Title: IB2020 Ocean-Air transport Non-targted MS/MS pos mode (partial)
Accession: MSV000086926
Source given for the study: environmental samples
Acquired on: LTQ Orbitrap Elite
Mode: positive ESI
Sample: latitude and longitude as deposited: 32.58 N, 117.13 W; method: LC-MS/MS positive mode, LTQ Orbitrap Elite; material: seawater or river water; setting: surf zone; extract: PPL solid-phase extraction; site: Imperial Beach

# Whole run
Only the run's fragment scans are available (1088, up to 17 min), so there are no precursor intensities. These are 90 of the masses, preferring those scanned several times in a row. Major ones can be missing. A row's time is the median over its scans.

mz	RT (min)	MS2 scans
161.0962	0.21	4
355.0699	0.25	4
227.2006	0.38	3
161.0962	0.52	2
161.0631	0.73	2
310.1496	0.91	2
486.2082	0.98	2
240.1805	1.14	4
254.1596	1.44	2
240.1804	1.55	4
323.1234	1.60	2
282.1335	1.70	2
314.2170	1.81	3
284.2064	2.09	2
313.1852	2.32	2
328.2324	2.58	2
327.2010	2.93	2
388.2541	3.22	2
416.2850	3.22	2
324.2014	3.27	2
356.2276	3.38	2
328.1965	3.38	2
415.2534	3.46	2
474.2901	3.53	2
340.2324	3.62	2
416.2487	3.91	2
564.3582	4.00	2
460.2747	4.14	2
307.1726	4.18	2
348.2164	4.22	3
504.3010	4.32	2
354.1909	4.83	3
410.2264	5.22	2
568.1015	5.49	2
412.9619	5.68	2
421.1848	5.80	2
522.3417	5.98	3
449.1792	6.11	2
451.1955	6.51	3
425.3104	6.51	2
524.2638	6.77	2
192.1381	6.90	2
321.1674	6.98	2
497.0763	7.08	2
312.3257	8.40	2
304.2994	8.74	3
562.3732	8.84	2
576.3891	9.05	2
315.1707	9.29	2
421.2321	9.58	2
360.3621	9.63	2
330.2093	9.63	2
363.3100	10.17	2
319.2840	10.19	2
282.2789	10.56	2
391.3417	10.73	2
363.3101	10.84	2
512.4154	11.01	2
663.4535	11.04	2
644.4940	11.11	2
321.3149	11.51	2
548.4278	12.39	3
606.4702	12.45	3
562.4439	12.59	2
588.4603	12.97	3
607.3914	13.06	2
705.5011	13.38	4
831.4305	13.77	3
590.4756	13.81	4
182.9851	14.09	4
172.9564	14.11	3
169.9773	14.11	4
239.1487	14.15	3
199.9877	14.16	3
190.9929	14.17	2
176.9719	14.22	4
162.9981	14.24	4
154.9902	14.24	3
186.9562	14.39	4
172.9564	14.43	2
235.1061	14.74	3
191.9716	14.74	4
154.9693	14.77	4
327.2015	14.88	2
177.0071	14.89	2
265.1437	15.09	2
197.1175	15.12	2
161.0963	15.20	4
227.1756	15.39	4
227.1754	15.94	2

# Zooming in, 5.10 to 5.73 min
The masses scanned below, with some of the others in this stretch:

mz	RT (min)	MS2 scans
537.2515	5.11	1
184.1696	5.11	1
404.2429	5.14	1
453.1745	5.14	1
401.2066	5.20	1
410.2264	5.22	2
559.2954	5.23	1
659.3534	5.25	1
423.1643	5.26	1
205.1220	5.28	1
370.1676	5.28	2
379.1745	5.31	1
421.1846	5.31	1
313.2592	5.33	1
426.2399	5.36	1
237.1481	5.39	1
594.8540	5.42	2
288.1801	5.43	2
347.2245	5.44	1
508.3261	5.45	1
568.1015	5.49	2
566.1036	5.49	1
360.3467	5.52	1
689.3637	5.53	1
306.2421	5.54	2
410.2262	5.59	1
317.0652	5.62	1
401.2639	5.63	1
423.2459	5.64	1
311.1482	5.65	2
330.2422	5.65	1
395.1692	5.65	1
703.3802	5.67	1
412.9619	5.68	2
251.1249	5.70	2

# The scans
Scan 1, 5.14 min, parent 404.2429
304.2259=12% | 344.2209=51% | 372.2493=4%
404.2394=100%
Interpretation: The ion is C23H34NO5+.
Peaks: 404.2394 precursor; 344.2209 C21H30NO3+ loss of C2H4O2; 304.2259 C19H30NO2+

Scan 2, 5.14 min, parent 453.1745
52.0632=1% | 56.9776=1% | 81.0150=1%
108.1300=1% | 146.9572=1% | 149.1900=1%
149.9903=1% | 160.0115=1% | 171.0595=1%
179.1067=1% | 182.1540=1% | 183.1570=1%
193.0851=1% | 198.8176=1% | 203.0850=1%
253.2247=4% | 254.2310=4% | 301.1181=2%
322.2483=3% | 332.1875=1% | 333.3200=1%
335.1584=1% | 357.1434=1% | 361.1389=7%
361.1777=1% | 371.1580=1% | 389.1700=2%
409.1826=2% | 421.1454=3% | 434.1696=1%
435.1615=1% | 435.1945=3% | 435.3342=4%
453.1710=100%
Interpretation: Losses from the precursor: H2O to 435.1615, CO2 to 409.1826.

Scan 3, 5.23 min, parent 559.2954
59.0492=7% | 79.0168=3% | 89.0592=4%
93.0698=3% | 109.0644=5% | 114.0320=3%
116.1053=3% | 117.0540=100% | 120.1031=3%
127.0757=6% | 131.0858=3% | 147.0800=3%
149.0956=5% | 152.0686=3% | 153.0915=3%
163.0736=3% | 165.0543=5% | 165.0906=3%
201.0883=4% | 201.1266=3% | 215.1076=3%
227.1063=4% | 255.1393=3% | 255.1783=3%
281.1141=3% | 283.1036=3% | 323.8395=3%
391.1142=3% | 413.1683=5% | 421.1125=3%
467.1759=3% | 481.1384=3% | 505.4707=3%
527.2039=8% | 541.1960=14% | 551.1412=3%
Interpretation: C24H47O14+; most likely C24H46O14 as [M+H]+. No structure assigned. Likely class: Carboxylic acids and derivatives.
Possible structures for C24H46O14 [M+H]+ (probability): 38% O=C(O)CCOCCOCCOCCOCCOCCOCCOCCOCCOCCOCCC(=O)O; 11% COC(=O)COCCOCCOCCOCCOCCOCCOCCOCCOCCOCC(=O)OC; 5% COC(=O)COCCOCCOCCOCCOCCOCCOCCOCCOCCOCCC(=O)O; 46% not listed
Peaks: 165.0543 C9H9O3+; 149.0956 C10H13O+; 127.0757 C7H11O2+; 117.0540 C5H9O3+; 109.0644 C7H9O+; 89.0592 C4H9O2+; 59.0492 C3H7O+

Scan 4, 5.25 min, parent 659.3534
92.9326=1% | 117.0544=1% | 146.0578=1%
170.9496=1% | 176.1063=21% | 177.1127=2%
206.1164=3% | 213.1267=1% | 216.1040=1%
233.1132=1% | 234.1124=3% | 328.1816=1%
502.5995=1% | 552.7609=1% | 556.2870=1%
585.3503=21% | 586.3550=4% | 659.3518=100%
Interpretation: Losses from the precursor: C2H2O3 to 585.3503. Small ions: 117.0544 C5H9O3+.

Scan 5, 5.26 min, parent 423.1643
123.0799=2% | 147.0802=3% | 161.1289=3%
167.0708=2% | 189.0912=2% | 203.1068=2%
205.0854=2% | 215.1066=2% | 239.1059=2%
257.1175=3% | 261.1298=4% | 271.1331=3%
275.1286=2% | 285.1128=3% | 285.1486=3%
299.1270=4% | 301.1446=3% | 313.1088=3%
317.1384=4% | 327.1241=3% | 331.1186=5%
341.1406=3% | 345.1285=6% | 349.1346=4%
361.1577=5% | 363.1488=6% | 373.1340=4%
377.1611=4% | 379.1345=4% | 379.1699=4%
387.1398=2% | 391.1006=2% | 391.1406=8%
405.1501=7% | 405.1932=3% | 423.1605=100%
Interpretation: The ion is C21H27O9+. This scan alone may not settle the call.

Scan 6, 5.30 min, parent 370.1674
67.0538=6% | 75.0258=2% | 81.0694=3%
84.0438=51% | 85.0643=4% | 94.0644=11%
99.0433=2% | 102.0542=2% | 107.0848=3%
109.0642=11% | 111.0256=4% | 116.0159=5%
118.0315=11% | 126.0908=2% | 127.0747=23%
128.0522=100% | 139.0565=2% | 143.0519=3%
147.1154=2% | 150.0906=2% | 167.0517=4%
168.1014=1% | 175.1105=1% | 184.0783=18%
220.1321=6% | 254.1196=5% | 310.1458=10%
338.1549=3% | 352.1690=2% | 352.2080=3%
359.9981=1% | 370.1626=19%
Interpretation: C18H28NO5S+; most likely C18H27NO5S as [M+H]+. No structure assigned.
Peaks: 370.1626 precursor; 310.1458 C16H24NO3S+ loss of C2H4O2; 254.1196 C13H20NO2S+; 220.1321 C13H18NO2+; 184.0783 C9H14NOS+; 128.0522 C6H10NS+; 127.0747 C7H11O2+; 118.0315 C4H8NOS+; 116.0159 C4H6NOS+; 109.0642 C7H9O+; 94.0644 C6H8N+; 85.0643 C5H9O+; 84.0438 C4H6NO+; 67.0538 C5H7+

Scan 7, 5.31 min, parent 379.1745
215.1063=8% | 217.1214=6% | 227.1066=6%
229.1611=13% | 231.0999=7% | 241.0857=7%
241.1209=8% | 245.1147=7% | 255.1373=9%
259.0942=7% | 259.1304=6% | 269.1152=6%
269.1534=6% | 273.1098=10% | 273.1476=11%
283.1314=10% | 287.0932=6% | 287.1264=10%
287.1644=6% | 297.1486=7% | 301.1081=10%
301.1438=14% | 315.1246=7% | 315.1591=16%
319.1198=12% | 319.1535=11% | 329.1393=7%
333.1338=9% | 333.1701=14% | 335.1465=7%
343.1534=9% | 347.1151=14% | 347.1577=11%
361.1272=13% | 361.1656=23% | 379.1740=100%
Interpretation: The ion is C20H27O7+. This scan alone may not settle the call.

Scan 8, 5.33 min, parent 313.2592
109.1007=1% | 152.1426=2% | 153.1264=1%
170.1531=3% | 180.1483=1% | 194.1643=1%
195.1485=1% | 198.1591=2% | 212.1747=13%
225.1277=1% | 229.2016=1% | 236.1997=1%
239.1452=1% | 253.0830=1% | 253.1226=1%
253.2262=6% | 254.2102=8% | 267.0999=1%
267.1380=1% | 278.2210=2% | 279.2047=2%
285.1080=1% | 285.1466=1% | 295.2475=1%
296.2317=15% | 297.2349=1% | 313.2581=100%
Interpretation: C16H33N4O2+; most likely C16H32N4O2 as [M+H]+. No structure assigned.
Peaks: 313.2581 precursor; 296.2317 C16H30N3O2+ loss of NH3; 295.2475 C16H31N4O+ loss of H2O; 278.2210 C16H28N3O+ loss of H2O + NH3; 254.2102 C15H28NO2+ loss of CH5N3; 253.2262 C15H29N2O+ loss of CH4N2O; 236.1997 C15H26NO+ loss of CH7N3O; 212.1747 C11H22N3O+; 198.1591 C10H20N3O+; 195.1485 C11H19N2O+; 170.1531 C10H20NO+; 153.1264 C10H17O+; 152.1426 C10H18N+

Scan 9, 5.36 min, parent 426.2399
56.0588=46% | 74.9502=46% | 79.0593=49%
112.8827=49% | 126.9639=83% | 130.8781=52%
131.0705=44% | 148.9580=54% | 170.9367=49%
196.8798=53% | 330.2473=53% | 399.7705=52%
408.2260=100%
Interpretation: Ion formula probably C23H37ClNO4+. This scan alone may not settle the call.

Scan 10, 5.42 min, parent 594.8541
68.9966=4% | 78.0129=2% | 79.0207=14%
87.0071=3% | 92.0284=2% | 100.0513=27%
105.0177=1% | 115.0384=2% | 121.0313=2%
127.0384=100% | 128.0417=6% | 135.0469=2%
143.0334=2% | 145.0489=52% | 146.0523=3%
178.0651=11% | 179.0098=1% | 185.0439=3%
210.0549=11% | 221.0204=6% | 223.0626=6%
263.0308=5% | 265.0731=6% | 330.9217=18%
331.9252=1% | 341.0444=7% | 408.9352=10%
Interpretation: Small ions: 145.0489 C6H9O4+, 127.0384 C6H7O3+.

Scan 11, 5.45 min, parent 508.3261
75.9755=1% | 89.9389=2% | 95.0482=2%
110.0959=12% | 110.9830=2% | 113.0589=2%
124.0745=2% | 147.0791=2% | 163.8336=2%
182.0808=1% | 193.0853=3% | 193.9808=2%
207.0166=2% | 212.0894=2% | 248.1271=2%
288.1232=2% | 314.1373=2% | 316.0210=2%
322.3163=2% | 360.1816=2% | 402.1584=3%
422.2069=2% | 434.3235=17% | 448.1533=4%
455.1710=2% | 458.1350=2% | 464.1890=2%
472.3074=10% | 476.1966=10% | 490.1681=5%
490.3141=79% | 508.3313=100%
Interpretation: Losses from the precursor: H2O to 490.3141, C2H2O3 to 434.3235. Candidate ion formulas, none certain: C28H46NO7+, score 0.93. Under C28H46NO7+: assigned product ions: 490.3141 C28H44NO6+, 434.3235 C26H44NO4+, 110.0959 C7H12N+.

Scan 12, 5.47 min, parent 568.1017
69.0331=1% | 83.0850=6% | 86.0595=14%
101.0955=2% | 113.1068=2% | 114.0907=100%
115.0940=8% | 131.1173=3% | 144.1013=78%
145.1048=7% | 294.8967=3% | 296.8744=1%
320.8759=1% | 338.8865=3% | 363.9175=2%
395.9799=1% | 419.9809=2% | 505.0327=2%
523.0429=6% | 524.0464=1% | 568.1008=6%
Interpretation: Small ions: 144.1013 C7H14NO2+, 114.0907 C6H12NO+, 86.0595 C4H8NO+, 83.0850 C6H11+.

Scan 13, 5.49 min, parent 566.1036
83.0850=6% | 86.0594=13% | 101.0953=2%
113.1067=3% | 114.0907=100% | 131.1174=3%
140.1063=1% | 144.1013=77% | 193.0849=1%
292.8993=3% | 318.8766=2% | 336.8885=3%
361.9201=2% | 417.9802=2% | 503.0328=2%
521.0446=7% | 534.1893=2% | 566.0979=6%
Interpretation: Small ions: 144.1013 C7H14NO2+, 114.0907 C6H12NO+, 86.0594 C4H8NO+, 83.0850 C6H11+. Candidate ion formulas, none certain: C26H20N3O12+, score 0.12.

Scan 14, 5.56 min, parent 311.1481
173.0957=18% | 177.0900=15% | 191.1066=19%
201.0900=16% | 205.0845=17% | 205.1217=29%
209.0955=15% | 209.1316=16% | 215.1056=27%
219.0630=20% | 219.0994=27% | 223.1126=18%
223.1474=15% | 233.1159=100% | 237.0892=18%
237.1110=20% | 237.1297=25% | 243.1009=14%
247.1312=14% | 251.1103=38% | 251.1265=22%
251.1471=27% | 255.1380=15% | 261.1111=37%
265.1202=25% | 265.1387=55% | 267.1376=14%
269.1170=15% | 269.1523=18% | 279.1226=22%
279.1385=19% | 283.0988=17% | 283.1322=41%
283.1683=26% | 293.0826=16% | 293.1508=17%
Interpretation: C16H23O6+; most likely C16H22O6 as [M+H]+. No structure assigned.

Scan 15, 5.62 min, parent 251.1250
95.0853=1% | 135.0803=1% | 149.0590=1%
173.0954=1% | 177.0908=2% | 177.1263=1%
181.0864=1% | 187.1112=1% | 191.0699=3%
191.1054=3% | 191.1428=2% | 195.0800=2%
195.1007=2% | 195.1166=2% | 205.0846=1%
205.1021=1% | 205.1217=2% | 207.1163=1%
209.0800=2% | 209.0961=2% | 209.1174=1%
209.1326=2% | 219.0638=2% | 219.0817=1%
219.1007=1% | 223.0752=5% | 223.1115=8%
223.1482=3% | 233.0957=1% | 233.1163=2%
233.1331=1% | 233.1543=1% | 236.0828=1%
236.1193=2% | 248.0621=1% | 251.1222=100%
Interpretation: Small ions: 95.0853 C7H11+.

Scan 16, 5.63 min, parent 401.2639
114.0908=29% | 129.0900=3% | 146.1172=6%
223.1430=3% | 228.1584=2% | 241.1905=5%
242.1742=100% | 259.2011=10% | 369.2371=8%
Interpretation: [M+H]+ of C20H36N2O6; a weak lead is COC(=O)CCCCCNC(=O)CCCCC(=O)NCCCCCC(=O)OC or something close to it. Likely class: Fatty Acyls.
Peaks: 369.2371 C19H33N2O5+ loss of CH4O; 259.2011 C13H27N2O3+; 242.1742 C13H24NO3+; 241.1905 C13H25N2O2+; 146.1172 C7H16NO2+; 114.0908 C6H12NO+

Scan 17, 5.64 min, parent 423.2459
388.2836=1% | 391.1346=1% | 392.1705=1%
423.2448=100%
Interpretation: Comes out with scan 16, and together they fit one molecule, C20H36N2O6, as [M+H]+ there and [M+Na]+ here. So this ion is probably C20H36N2NaO6+.

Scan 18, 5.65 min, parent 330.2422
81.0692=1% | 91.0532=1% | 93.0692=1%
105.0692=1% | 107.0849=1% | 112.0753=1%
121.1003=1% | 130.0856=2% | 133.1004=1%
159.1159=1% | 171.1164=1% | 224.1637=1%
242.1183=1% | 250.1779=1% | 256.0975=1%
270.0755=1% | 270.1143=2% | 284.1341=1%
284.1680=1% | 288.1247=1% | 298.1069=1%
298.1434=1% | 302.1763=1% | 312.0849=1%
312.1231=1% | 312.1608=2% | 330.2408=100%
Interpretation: Ion formula probably C21H32NO2+.

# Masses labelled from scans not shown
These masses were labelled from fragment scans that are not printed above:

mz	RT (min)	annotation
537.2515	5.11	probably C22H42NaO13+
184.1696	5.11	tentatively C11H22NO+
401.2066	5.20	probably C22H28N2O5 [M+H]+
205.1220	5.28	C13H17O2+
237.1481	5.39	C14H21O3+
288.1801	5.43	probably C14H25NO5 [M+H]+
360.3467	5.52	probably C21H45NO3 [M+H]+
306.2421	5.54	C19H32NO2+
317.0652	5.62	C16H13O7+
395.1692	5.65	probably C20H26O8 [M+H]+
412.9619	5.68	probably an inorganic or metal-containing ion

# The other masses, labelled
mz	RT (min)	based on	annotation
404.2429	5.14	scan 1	C23H34NO5+
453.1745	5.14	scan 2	not assigned
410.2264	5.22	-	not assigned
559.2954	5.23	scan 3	probably C24H46O14 [M+H]+
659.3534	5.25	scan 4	not assigned
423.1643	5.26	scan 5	probably C21H27O9+
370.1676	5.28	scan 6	probably C18H27NO5S [M+H]+
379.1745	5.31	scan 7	probably C20H27O7+
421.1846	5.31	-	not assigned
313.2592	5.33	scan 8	probably C16H32N4O2 [M+H]+
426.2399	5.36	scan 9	tentatively C23H37ClNO4+
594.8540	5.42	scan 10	not assigned
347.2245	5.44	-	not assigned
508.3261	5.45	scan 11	not assigned
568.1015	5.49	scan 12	not assigned
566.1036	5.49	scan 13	not assigned
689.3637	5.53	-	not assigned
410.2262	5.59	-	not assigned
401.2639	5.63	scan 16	tentatively COC(=O)CCCCCNC(=O)CCCCC(=O)NCCCCCC(=O)OC or an isomer, C20H36N2O6 [M+H]+, usually a lab contaminant
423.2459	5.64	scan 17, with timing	probably [M+Na]+ of the molecule that gives 401.2639 (tentatively COC(=O)CCCCCNC(=O)CCCCC(=O)NCCCCCC(=O)OC or an isomer), usually a lab contaminant
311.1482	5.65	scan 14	probably C16H22O6 [M+H]+
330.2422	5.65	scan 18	tentatively C21H32NO2+
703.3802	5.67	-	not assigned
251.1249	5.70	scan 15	not assigned

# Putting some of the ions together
- At 5.63 min, 2 masses probably come from one molecule, tentatively COC(=O)CCCCCNC(=O)CCCCC(=O)NCCCCCC(=O)OC or an isomer (C20H36N2O6), usually a lab contaminant: 401.2639 [M+H]+ and 423.2459 [M+Na]+.